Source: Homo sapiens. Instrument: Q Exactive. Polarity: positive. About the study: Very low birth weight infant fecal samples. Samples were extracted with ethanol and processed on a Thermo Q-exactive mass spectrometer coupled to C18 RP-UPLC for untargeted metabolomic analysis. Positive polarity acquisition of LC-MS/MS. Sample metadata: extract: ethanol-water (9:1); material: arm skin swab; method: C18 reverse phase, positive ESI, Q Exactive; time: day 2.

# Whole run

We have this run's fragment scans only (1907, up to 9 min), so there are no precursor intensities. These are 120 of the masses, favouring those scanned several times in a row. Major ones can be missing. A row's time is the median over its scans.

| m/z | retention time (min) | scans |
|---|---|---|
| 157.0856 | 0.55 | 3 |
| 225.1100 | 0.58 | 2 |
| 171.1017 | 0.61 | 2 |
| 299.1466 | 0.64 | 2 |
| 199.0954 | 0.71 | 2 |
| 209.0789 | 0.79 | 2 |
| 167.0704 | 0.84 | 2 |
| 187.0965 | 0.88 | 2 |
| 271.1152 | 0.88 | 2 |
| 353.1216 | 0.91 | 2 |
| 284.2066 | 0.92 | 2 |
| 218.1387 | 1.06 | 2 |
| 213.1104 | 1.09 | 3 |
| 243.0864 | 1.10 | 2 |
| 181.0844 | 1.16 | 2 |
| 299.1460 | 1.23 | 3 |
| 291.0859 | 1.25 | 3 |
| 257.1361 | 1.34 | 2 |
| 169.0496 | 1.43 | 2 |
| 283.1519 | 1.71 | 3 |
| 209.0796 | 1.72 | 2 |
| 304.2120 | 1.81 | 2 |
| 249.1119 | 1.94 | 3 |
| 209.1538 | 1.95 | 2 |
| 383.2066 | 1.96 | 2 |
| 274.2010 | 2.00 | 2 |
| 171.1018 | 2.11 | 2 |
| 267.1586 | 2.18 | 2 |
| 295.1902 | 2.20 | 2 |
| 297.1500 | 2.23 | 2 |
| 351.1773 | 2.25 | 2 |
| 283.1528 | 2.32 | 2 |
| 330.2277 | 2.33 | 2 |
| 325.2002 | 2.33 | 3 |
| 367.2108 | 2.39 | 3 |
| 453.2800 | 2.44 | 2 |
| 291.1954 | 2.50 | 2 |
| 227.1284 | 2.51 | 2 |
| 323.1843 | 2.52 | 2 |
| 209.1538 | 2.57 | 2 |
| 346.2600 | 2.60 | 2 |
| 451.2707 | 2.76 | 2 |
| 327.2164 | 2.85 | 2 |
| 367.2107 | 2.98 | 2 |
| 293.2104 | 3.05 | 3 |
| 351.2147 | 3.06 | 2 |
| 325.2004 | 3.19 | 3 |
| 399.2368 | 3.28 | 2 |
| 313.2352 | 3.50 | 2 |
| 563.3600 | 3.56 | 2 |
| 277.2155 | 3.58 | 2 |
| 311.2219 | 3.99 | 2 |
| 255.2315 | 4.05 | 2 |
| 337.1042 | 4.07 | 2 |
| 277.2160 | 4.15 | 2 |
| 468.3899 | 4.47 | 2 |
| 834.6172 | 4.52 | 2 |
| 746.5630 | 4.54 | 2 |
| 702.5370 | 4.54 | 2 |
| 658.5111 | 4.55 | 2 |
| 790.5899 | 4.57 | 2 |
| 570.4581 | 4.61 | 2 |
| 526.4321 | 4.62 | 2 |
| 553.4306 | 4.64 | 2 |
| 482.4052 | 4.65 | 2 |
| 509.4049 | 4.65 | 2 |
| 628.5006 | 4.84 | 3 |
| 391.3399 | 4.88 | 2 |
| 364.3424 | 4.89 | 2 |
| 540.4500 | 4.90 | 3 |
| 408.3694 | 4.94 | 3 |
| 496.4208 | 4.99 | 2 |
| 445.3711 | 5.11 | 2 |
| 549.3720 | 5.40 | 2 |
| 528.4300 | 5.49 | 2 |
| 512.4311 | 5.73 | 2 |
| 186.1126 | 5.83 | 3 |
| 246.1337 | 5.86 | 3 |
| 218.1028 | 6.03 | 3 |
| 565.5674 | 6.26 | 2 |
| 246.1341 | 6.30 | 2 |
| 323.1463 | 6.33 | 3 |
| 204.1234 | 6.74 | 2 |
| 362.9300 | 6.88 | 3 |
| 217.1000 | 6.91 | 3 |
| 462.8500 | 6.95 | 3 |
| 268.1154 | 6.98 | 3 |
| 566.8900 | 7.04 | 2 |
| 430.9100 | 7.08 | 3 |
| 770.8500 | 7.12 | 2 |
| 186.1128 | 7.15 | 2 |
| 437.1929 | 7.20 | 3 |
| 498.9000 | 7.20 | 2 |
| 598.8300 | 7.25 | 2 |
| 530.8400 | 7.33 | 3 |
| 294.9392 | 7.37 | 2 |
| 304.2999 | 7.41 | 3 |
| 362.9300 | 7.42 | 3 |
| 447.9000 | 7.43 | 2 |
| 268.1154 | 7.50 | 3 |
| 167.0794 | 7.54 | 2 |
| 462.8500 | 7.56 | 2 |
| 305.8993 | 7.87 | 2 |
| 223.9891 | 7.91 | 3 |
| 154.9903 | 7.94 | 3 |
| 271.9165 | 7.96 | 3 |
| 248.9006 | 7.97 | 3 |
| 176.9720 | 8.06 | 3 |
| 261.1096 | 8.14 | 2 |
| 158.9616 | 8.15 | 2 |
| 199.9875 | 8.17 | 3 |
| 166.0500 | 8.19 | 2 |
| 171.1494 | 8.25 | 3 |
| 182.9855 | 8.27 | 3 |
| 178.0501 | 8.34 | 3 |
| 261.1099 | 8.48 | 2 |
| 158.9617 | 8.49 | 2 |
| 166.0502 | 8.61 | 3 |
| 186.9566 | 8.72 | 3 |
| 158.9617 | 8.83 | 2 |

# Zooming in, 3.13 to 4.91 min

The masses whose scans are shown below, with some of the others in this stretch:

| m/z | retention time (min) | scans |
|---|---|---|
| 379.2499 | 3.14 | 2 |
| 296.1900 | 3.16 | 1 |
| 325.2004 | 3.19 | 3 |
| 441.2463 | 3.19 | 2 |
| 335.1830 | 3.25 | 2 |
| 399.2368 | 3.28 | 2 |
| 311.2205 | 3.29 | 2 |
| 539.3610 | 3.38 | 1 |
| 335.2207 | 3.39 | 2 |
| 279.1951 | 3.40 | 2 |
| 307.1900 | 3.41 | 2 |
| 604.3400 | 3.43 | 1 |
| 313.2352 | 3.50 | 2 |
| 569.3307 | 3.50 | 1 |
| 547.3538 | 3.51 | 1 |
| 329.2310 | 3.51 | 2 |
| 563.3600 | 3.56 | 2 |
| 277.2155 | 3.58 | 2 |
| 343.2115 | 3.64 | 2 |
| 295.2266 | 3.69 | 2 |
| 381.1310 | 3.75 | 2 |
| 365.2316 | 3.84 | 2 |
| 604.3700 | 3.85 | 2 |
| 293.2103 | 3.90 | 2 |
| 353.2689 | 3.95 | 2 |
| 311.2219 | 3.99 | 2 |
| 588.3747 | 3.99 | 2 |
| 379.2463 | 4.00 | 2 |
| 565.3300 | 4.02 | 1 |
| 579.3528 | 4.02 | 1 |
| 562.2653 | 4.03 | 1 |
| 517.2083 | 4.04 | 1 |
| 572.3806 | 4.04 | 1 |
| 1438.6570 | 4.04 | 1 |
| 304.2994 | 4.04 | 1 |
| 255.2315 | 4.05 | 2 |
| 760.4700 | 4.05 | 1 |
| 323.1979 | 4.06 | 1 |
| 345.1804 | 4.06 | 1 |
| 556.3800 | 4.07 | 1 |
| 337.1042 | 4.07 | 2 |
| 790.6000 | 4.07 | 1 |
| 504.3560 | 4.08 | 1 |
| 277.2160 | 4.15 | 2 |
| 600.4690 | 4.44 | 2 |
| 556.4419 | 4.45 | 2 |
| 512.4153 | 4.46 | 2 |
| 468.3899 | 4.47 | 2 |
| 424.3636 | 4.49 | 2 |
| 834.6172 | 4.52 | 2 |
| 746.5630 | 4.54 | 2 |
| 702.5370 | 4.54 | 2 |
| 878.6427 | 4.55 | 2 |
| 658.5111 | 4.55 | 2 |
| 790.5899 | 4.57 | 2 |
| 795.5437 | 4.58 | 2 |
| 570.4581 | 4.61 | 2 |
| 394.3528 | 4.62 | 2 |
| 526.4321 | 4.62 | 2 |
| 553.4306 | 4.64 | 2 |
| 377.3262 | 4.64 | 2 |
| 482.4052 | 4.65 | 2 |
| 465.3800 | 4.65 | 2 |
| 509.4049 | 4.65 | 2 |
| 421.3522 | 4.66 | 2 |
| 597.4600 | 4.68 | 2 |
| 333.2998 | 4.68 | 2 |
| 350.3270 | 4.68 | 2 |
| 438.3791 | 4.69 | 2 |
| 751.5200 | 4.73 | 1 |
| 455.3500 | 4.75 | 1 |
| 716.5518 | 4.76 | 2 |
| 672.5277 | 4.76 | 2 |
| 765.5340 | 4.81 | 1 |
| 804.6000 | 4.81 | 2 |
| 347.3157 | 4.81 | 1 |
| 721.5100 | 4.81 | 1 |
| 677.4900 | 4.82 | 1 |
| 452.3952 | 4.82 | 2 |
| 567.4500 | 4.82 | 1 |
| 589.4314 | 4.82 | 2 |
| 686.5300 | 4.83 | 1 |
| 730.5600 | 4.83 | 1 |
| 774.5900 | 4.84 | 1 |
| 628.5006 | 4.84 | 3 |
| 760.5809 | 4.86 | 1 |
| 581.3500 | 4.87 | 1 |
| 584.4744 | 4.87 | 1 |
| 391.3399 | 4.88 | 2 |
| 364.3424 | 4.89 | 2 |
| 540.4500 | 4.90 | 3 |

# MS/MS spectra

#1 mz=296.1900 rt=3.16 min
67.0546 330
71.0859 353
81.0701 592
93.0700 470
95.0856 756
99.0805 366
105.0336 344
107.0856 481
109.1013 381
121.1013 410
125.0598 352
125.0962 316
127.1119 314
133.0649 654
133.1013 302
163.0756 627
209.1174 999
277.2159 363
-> Low-mass fragments fit 109.1013 C8H13+, 107.0856 C8H11+, 95.0856 C7H11+, 93.0700 C7H9+, 81.0701 C6H9+.

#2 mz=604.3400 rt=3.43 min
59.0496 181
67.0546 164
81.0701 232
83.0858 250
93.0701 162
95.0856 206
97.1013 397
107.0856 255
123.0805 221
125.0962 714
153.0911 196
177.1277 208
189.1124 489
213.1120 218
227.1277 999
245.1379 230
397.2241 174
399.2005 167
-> Low-mass fragments fit 107.0856 C8H11+, 97.1013 C7H13+, 95.0856 C7H11+, 83.0858 C6H11+, 81.0701 C6H9+.

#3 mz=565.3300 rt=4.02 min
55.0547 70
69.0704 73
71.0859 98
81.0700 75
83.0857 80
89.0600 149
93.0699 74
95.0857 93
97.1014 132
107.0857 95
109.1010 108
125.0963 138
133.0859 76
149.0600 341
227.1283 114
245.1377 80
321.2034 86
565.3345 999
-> Low-mass fragments fit 109.1010 C8H13+, 107.0857 C8H11+, 97.1014 C7H13+, 89.0600 C4H9O2+, 71.0859 C5H11+.

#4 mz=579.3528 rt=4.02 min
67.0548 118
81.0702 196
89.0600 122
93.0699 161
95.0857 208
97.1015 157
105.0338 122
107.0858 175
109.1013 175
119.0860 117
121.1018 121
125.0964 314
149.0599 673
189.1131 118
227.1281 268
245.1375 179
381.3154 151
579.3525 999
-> Low-mass fragments fit 109.1013 C8H13+, 107.0858 C8H11+, 95.0857 C7H11+, 93.0699 C7H9+, 81.0702 C6H9+. Formula candidates: C32H51O9+ 0.33.

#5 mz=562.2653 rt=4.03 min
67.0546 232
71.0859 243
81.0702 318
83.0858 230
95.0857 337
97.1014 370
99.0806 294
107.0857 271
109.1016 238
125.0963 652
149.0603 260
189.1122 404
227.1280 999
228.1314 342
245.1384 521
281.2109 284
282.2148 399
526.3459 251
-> Low-mass fragments fit 107.0857 C8H11+, 97.1014 C7H13+, 95.0857 C7H11+, 81.0702 C6H9+, 71.0859 C5H11+.

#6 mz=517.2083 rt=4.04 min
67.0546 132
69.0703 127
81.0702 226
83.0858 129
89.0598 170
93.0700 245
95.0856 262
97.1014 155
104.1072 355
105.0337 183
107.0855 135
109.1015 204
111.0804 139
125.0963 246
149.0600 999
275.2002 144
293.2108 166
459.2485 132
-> Assigned product ions: 149.0600 C9H9O2+, 95.0856 C7H11+, 93.0700 C7H9+. Ion formula probably C27H33O10+.
Candidates for C27H32O10 [M+H]+, with the chance of each: O=C(CCCC(=O)OCCOCCOC(=O)c1ccccc1)OCCOCCOC(=O)c1ccccc1 (in silico): 11%; something else: 89%

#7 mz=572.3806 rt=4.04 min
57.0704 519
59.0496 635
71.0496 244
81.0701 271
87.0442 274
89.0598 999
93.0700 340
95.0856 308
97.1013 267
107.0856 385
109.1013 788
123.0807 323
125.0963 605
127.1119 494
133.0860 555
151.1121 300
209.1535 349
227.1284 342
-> Ion formula probably C30H54NO9+. Another ion of the same compound would help confirm this.

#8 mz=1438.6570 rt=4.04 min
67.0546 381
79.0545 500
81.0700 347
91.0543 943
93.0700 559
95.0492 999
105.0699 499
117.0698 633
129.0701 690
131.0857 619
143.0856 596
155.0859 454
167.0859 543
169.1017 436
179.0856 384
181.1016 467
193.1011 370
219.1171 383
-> Low-mass fragments fit 143.0856 C11H11+, 131.0857 C10H11+, 129.0701 C10H9+, 117.0698 C9H9+, 91.0543 C7H7+.

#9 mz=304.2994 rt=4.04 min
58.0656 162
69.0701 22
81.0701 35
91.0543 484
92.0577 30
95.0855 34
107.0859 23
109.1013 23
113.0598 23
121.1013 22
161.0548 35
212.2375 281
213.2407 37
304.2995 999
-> Peaks explained: 212.2375 C14H30N+, 91.0543 C7H7+, 58.0656 C3H8N+. Tentatively Benzododecinium, CCCCCCCCCCCC[N+](C)(C)Cc1ccccc1 or a related isomer (C21H38N, [M]+). Class: Benzene and substituted derivatives.

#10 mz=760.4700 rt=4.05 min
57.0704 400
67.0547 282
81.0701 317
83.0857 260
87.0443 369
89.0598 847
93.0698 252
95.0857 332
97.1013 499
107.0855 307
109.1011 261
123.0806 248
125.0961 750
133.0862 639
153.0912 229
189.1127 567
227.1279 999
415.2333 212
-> Low-mass fragments fit 97.1013 C7H13+, 95.0857 C7H11+, 89.0598 C4H9O2+, 87.0443 C4H7O2+, 57.0704 C4H9+.

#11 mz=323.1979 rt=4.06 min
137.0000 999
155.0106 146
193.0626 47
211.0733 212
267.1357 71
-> Assigned product ions: 267.1357 C11H24O5P+, 211.0733 C7H16O5P+, 193.0626 C7H14O4P+, 155.0106 C3H8O5P+, 137.0000 C3H6O4P+. Likely butyl 3-dibutoxyphosphorylpropanoate, CCCCOC(=O)CCP(=O)(OCCCC)OCCCC (C15H31O5P, [M+H]+). Class: Organic phosphonic acids and derivatives.
Candidates for C15H31O5P [M+H]+, with the chance of each: butyl 3-dibutoxyphosphorylpropanoate, CCCCOC(=O)CCP(=O)(OCCCC)OCCCC: 73%; something else: 27%

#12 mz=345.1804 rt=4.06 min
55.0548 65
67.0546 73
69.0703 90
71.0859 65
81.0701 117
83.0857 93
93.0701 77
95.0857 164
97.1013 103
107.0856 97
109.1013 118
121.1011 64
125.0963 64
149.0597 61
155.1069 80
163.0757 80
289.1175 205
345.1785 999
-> Elutes with scan 11, and the two masses fit one molecule, C15H31O5P, as [M+H]+ there and [M+Na]+ here. Without that clue: Precursor loses C4H8 to 289.1175. Formula candidates: C19H25N2O4+ 0.55. The first would be C19H24N2O4 as [M+H]+. Assuming C19H25N2O4+: assigned product ions: 289.1175 C15H17N2O4+, 95.0857 C7H11+.

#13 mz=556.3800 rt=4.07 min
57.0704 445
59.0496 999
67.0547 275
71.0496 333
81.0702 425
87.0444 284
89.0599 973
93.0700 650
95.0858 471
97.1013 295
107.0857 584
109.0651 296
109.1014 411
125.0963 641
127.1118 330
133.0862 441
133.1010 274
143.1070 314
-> Ion formula probably C30H54NO8+. Another ion of the same compound would help confirm this.

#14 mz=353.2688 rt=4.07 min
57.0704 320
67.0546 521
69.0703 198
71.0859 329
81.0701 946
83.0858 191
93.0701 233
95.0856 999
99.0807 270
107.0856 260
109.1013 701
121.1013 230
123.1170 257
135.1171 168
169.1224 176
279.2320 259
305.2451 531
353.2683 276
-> Fragments: 109.1013 C8H13+, 95.0856 C7H11+, 81.0701 C6H9+, 71.0859 C5H11+, 67.0546 C5H7+, 57.0704 C4H9+. Ion C21H37O4+, likely [M+H]+ of C21H36O4; structure open.

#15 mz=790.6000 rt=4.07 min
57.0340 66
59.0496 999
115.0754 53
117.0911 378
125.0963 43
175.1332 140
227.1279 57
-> Low-mass fragments fit 59.0496 C3H7O+, 57.0340 C3H5O+.

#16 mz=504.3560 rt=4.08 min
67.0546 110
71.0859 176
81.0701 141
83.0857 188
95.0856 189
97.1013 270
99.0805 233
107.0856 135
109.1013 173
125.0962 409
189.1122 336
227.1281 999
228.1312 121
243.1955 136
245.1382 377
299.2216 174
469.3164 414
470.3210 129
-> Ion formula probably C26H50NO8+. This scan alone may not settle the call.

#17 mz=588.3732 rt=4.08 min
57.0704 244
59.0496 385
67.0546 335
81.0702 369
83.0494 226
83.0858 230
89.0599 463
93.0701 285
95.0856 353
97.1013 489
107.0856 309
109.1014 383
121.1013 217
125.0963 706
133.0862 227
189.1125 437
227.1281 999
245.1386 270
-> Ion C30H54NO10+, likely [M+NH4]+ of C30H50O10; structure open. This scan alone may not settle the call.

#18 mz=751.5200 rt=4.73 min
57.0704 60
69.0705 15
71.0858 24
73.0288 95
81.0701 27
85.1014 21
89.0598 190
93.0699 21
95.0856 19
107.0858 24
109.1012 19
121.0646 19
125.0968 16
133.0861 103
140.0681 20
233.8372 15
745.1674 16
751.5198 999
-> Ion C37H76NaO13+, likely [M+Na]+ of C37H76O13; structure open. Another ion of the same compound would help confirm this.

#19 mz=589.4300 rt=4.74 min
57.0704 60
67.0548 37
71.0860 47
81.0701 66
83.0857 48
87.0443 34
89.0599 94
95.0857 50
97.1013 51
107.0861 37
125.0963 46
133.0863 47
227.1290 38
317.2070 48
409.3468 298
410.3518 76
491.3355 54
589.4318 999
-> Ion C30H62NaO9+, likely [M+Na]+ of C30H62O9; structure open. Another ion of the same compound would help confirm this.

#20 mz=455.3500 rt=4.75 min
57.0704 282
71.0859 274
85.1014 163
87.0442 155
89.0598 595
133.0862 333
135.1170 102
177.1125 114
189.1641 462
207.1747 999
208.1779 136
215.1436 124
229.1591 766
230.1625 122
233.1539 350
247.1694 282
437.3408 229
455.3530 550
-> Precursor loses H2O to 437.3408. Ion formula probably C30H47O3+. This scan alone may not settle the call.

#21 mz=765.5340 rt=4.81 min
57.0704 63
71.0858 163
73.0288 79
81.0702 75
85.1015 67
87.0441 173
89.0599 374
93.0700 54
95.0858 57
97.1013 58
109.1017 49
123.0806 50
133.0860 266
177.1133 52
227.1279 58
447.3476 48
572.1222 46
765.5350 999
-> Ion formula probably C38H78NaO13+. Another ion of the same compound would help confirm this.

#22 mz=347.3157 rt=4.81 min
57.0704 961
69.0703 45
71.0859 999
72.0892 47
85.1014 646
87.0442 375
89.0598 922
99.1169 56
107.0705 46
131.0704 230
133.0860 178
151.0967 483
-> Assigned product ions: 151.0967 C6H15O4+, 85.1014 C6H13+, 71.0859 C5H11+, 57.0704 C4H9+. Tentatively 2-[2-(2-tetradecoxyethoxy)ethoxy]ethanol, CCCCCCCCCCCCCCOCCOCCOCCO or a related isomer (C20H42O4, [M+H]+). Class: Organooxygen compounds.

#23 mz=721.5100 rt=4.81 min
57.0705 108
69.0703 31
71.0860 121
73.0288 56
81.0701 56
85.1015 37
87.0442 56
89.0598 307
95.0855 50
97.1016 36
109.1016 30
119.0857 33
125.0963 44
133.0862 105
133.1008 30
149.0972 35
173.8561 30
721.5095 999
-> Ion formula probably C36H74NaO12+. Another ion of the same compound would help confirm this.

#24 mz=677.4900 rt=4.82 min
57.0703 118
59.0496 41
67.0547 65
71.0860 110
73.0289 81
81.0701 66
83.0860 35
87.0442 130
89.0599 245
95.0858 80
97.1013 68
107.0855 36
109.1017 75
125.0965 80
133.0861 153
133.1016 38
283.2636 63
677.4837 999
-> Low-mass fragments fit 89.0599 C4H9O2+, 87.0442 C4H7O2+, 73.0289 C3H5O2+, 71.0860 C5H11+, 57.0703 C4H9+.

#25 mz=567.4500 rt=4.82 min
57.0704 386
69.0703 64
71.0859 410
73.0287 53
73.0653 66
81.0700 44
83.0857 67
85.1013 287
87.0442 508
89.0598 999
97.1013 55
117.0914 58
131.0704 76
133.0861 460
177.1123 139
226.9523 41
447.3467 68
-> Elutes with scan 19, and the two masses fit one molecule, C30H62O9, as [M+Na]+ there and [M+H]+ here. The ion is then C30H63O9+.
Candidates for C30H62O9 [M+H]+, with the chance of each: CCCCCCCCCCCCCCOCCOCCOCCOCCOCCOCCOCCOCCO: 23%; something else: 77%

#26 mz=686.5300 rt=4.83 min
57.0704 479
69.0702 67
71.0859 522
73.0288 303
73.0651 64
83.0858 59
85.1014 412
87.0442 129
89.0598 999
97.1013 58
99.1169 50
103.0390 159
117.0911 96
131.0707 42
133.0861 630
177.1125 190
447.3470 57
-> Low-mass fragments fit 89.0598 C4H9O2+, 85.1014 C6H13+, 73.0288 C3H5O2+, 71.0859 C5H11+, 57.0704 C4H9+.

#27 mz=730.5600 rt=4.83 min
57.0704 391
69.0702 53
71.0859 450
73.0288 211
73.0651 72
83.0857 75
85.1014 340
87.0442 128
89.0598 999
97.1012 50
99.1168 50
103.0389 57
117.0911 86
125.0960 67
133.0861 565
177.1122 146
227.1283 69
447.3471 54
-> Low-mass fragments fit 89.0598 C4H9O2+, 85.1014 C6H13+, 73.0288 C3H5O2+, 71.0859 C5H11+, 57.0704 C4H9+.

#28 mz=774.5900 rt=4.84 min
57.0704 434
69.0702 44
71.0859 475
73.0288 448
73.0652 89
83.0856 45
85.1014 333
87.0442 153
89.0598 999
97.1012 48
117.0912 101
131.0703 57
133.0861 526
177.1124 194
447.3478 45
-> Assigned ions: 133.0861 C6H13O3+, 89.0598 C4H9O2+, 85.1014 C6H13+, 73.0288 C3H5O2+, 71.0859 C5H11+, 57.0704 C4H9+. Ion C39H84NO13+, likely [M+NH4]+ of C39H80O13; structure open.
Candidates for C39H80O13 [M+NH4]+, with the chance of each: CCCCCCCCCCCCCCCOCCOCCOCCOCCOCCOCCOCCOCCOCCOCCOCCOCCO: 8%; CCCCCCCCCCCCCOCC(C)OCC(C)OCCOCCOCCOCCOCCOCCOCCOCCOCCOCCO (in silico): 3%; CCCCCCCCCCCCOCC(C)OCC(C)OCC(C)OCCOCCOCCOCCOCCOCCOCCOCCOCCO (in silico): 3%; something else: 86%

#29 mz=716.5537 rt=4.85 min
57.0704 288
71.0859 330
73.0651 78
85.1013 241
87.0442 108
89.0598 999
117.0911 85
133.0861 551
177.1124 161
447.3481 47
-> Fragment formulas: 133.0861 C6H13O3+, 89.0598 C4H9O2+, 71.0859 C5H11+, 57.0704 C4H9+. Tentatively CCCCCCCCCCCCCCOCCOCCOCCOCCOCCOCCOCCOCCOCCOCCOCCO or a related isomer (C36H74O12, [M+NH4]+). Class: Organooxygen compounds.

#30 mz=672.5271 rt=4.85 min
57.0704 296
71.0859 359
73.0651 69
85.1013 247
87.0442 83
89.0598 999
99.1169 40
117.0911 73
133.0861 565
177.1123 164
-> Assigned ions: 177.1123 C8H17O4+, 133.0861 C6H13O3+, 89.0598 C4H9O2+, 85.1013 C6H13+, 71.0859 C5H11+, 57.0704 C4H9+. Tentatively CCCCCCCCCCCCCCOCCOCCOCCOCCOCCOCCOCCOCCOCCOCCO or a related isomer (C34H70O11, [M+NH4]+). Class: Organooxygen compounds.

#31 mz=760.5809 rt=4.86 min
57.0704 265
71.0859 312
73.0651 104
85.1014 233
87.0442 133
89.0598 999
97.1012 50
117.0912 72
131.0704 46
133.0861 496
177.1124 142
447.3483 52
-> Peaks explained: 177.1124 C8H17O4+, 133.0861 C6H13O3+, 89.0598 C4H9O2+, 85.1014 C6H13+, 71.0859 C5H11+, 57.0704 C4H9+. Tentatively CCCCCCCCCCCCCCOCCOCCOCCOCCOCCOCCOCCOCCOCCOCCOCCOCCO or a related isomer (C38H78O13, [M+NH4]+). Class: Organooxygen compounds.

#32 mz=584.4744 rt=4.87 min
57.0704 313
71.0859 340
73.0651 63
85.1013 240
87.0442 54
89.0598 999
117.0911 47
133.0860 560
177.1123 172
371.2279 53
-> Elutes with scan 19, and the two masses fit one molecule, C30H62O9, as [M+Na]+ there and [M+NH4]+ here. Assigned product ions: 133.0860 C6H13O3+, 89.0598 C4H9O2+, 71.0859 C5H11+, 57.0704 C4H9+. Tentatively CCCCCCCCCCCCCCOCCOCCOCCOCCOCCOCCOCCOCCO or a related isomer (C30H62O9, [M+NH4]+). Class: Organooxygen compounds.

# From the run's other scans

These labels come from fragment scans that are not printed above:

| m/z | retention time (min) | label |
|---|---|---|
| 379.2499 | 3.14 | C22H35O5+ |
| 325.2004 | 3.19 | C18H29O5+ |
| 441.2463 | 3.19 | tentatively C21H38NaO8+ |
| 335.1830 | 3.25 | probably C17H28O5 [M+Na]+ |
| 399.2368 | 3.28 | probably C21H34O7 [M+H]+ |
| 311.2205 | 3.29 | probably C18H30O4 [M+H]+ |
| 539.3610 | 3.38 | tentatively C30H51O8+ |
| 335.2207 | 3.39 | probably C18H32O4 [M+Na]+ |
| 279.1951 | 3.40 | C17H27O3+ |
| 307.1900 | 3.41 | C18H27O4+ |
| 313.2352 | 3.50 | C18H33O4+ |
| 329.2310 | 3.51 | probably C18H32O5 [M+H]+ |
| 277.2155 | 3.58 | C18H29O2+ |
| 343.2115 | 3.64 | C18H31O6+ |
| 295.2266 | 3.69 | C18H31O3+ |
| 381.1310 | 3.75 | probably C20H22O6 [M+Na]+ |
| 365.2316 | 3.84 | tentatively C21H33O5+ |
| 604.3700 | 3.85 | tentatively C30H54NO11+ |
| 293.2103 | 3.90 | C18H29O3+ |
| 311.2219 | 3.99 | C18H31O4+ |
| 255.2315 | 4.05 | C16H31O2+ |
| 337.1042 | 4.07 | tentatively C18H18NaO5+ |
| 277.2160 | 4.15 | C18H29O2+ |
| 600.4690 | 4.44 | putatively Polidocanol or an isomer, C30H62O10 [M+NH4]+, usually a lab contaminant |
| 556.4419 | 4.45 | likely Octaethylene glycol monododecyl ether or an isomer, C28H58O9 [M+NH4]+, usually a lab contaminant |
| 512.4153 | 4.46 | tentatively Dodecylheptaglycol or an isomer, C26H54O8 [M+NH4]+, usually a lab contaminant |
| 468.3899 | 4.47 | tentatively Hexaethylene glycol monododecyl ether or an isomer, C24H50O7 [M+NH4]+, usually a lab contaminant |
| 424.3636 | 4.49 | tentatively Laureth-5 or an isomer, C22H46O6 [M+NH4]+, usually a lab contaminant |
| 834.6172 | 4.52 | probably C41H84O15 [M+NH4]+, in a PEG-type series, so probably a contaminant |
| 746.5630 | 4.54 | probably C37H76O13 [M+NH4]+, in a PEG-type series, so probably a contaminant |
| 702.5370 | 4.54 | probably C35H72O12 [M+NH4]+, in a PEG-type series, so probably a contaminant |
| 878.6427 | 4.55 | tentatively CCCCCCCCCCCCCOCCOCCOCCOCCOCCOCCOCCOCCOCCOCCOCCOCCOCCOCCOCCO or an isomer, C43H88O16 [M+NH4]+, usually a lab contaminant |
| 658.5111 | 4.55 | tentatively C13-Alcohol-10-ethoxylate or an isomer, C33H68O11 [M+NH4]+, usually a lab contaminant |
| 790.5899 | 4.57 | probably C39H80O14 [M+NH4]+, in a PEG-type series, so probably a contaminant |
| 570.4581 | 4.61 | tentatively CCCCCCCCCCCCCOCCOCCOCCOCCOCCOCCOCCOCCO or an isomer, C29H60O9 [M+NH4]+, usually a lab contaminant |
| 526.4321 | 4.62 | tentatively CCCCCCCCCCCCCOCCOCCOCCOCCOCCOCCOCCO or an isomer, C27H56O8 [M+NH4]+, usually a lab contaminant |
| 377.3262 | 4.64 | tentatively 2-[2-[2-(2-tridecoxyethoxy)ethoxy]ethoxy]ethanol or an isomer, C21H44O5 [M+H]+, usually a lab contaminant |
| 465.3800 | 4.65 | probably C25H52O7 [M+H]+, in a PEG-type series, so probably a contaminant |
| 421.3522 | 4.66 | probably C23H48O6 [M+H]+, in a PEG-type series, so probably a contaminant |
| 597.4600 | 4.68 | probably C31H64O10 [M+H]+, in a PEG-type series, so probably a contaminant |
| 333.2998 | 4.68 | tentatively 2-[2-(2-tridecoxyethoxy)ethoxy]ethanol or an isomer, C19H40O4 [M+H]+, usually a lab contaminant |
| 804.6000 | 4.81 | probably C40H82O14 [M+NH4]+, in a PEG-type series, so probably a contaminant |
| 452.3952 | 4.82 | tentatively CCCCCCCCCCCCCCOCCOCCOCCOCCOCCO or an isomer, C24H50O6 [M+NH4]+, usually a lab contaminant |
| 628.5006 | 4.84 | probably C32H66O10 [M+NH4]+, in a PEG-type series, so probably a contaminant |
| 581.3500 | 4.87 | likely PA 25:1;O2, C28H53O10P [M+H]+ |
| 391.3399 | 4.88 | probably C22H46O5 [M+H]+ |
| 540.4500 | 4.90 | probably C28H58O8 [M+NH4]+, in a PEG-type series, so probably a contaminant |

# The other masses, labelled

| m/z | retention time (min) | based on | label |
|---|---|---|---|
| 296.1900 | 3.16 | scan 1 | unknown |
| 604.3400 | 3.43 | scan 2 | unknown |
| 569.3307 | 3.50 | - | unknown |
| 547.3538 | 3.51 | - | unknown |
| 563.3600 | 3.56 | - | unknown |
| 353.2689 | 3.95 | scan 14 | probably C21H36O4 [M+H]+ |
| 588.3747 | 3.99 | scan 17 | probably C30H50O10 [M+NH4]+ |
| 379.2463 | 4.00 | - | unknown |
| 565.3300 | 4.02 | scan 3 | unknown |
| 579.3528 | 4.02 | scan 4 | unknown |
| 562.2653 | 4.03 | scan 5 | unknown |
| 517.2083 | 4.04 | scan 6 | tentatively C27H33O10+ |
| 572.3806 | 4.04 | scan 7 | tentatively C30H54NO9+ |
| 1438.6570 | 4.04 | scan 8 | unknown |
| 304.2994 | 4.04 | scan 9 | tentatively Benzododecinium or an isomer, C21H38N [M]+, usually a lab contaminant |
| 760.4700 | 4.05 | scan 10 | unknown |
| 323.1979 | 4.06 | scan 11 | likely butyl 3-dibutoxyphosphorylpropanoate, C15H31O5P [M+H]+, usually a lab contaminant |
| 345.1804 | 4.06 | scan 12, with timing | probably [M+Na]+ of the molecule that gives 323.1979 (likely butyl 3-dibutoxyphosphorylpropanoate), usually a lab contaminant |
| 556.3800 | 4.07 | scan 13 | tentatively C30H54NO8+ |
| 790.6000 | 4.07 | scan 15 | unknown |
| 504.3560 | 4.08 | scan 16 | tentatively C26H50NO8+ |
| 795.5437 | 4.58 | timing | probably [M+Na]+ of the molecule that gives 790.5899 (C39H80O14), in a PEG-type series, so probably a contaminant |
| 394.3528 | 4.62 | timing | probably [M+NH4]+ of the molecule that gives 377.3262 (C21H44O5), usually a lab contaminant |
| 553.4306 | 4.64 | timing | probably [M+H]+ of the molecule that gives 570.4581 (tentatively CCCCCCCCCCCCCOCCOCCOCCOCCOCCOCCOCCOCCO or an isomer), usually a lab contaminant |
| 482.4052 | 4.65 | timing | probably [M+NH4]+ of the molecule that gives 465.3800 (C25H52O7), in a PEG-type series, so probably a contaminant |
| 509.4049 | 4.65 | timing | probably [M+H]+ of the molecule that gives 526.4321 (tentatively CCCCCCCCCCCCCOCCOCCOCCOCCOCCOCCOCCO or an isomer), usually a lab contaminant |
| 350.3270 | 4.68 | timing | probably [M+NH4]+ of the molecule that gives 333.2998 (tentatively 2-[2-(2-tridecoxyethoxy)ethoxy]ethanol or an isomer), usually a lab contaminant |
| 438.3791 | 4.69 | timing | probably [M+NH4]+ of the molecule that gives 421.3522 (C23H48O6), in a PEG-type series, so probably a contaminant |
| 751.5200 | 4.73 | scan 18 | probably C37H76O13 [M+Na]+ |
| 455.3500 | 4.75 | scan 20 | tentatively C30H47O3+ |
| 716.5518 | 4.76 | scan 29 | tentatively CCCCCCCCCCCCCCOCCOCCOCCOCCOCCOCCOCCOCCOCCOCCOCCO or an isomer, C36H74O12 [M+NH4]+, usually a lab contaminant |
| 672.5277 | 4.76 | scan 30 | tentatively CCCCCCCCCCCCCCOCCOCCOCCOCCOCCOCCOCCOCCOCCOCCO or an isomer, C34H70O11 [M+NH4]+, usually a lab contaminant |
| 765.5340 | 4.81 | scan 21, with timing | probably [M+Na]+ of the molecule that gives 760.5809 (C38H78O13), usually a lab contaminant |
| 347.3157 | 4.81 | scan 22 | tentatively 2-[2-(2-tetradecoxyethoxy)ethoxy]ethanol or an isomer, C20H42O4 [M+H]+, usually a lab contaminant |
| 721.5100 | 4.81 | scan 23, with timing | probably [M+Na]+ of the molecule that gives 716.5518 (C36H74O12), usually a lab contaminant |
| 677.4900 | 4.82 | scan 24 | unknown |
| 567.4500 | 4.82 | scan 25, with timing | probably [M+H]+ of the molecule that gives 584.4744 (tentatively CCCCCCCCCCCCCCOCCOCCOCCOCCOCCOCCOCCOCCO or an isomer), usually a lab contaminant |
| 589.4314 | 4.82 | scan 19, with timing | probably [M+Na]+ of the molecule that gives 584.4744 (tentatively CCCCCCCCCCCCCCOCCOCCOCCOCCOCCOCCOCCOCCO or an isomer), usually a lab contaminant |
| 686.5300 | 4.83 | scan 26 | unknown |
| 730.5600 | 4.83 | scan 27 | unknown |
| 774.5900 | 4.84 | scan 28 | probably C39H80O13 [M+NH4]+ |
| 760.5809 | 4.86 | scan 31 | tentatively CCCCCCCCCCCCCCOCCOCCOCCOCCOCCOCCOCCOCCOCCOCCOCCOCCO or an isomer, C38H78O13 [M+NH4]+, usually a lab contaminant |
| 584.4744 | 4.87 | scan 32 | tentatively CCCCCCCCCCCCCCOCCOCCOCCOCCOCCOCCOCCOCCO or an isomer, C30H62O9 [M+NH4]+, usually a lab contaminant |
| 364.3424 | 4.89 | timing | probably [M+NH4]+ of the molecule that gives 347.3157 (tentatively 2-[2-(2-tetradecoxyethoxy)ethoxy]ethanol or an isomer), usually a lab contaminant |

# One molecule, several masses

- At 4.06 min, 2 masses probably come from one molecule, likely butyl 3-dibutoxyphosphorylpropanoate (C15H31O5P), usually a lab contaminant: 323.1979 [M+H]+ and 345.1804 [M+Na]+.
- At 4.57 min, 2 masses probably come from one molecule, C39H80O14, in a PEG-type series, so probably a contaminant: 790.5899 [M+NH4]+ and 795.5437 [M+Na]+.
- At 4.61 min, 2 masses probably come from one molecule, tentatively CCCCCCCCCCCCCOCCOCCOCCOCCOCCOCCOCCOCCO or an isomer (C29H60O9), usually a lab contaminant: 570.4581 [M+NH4]+ and 553.4306 [M+H]+.
- At 4.62 min, 2 masses probably come from one molecule, tentatively CCCCCCCCCCCCCOCCOCCOCCOCCOCCOCCOCCO or an isomer (C27H56O8), usually a lab contaminant: 526.4321 [M+NH4]+ and 509.4049 [M+H]+.
- At 4.64 min, 2 masses probably come from one molecule, tentatively 2-[2-[2-(2-tridecoxyethoxy)ethoxy]ethoxy]ethanol or an isomer (C21H44O5), usually a lab contaminant: 377.3262 [M+H]+ and 394.3528 [M+NH4]+.
- At 4.65 min, 2 masses probably come from one molecule, C25H52O7, in a PEG-type series, so probably a contaminant: 465.3800 [M+H]+ and 482.4052 [M+NH4]+.
- At 4.66 min, 2 masses probably come from one molecule, C23H48O6, in a PEG-type series, so probably a contaminant: 421.3522 [M+H]+ and 438.3791 [M+NH4]+.
- At 4.68 min, 2 masses probably come from one molecule, tentatively 2-[2-(2-tridecoxyethoxy)ethoxy]ethanol or an isomer (C19H40O4), usually a lab contaminant: 333.2998 [M+H]+ and 350.3270 [M+NH4]+.
- At 4.76 min, 2 masses probably come from one molecule, tentatively CCCCCCCCCCCCCCOCCOCCOCCOCCOCCOCCOCCOCCOCCOCCOCCO or an isomer (C36H74O12), usually a lab contaminant: 716.5518 [M+NH4]+ and 721.5100 [M+Na]+.
- At 4.81 min, 2 masses probably come from one molecule, tentatively 2-[2-(2-tetradecoxyethoxy)ethoxy]ethanol or an isomer (C20H42O4), usually a lab contaminant: 347.3157 [M+H]+ and 364.3424 [M+NH4]+.
- At 4.86 min, 2 masses probably come from one molecule, tentatively CCCCCCCCCCCCCCOCCOCCOCCOCCOCCOCCOCCOCCOCCOCCOCCOCCO or an isomer (C38H78O13), usually a lab contaminant: 760.5809 [M+NH4]+ and 765.5340 [M+Na]+.
- At 4.87 min, 3 masses probably come from one molecule, tentatively CCCCCCCCCCCCCCOCCOCCOCCOCCOCCOCCOCCOCCO or an isomer (C30H62O9), usually a lab contaminant: 584.4744 [M+NH4]+, 567.4500 [M+H]+ and 589.4314 [M+Na]+.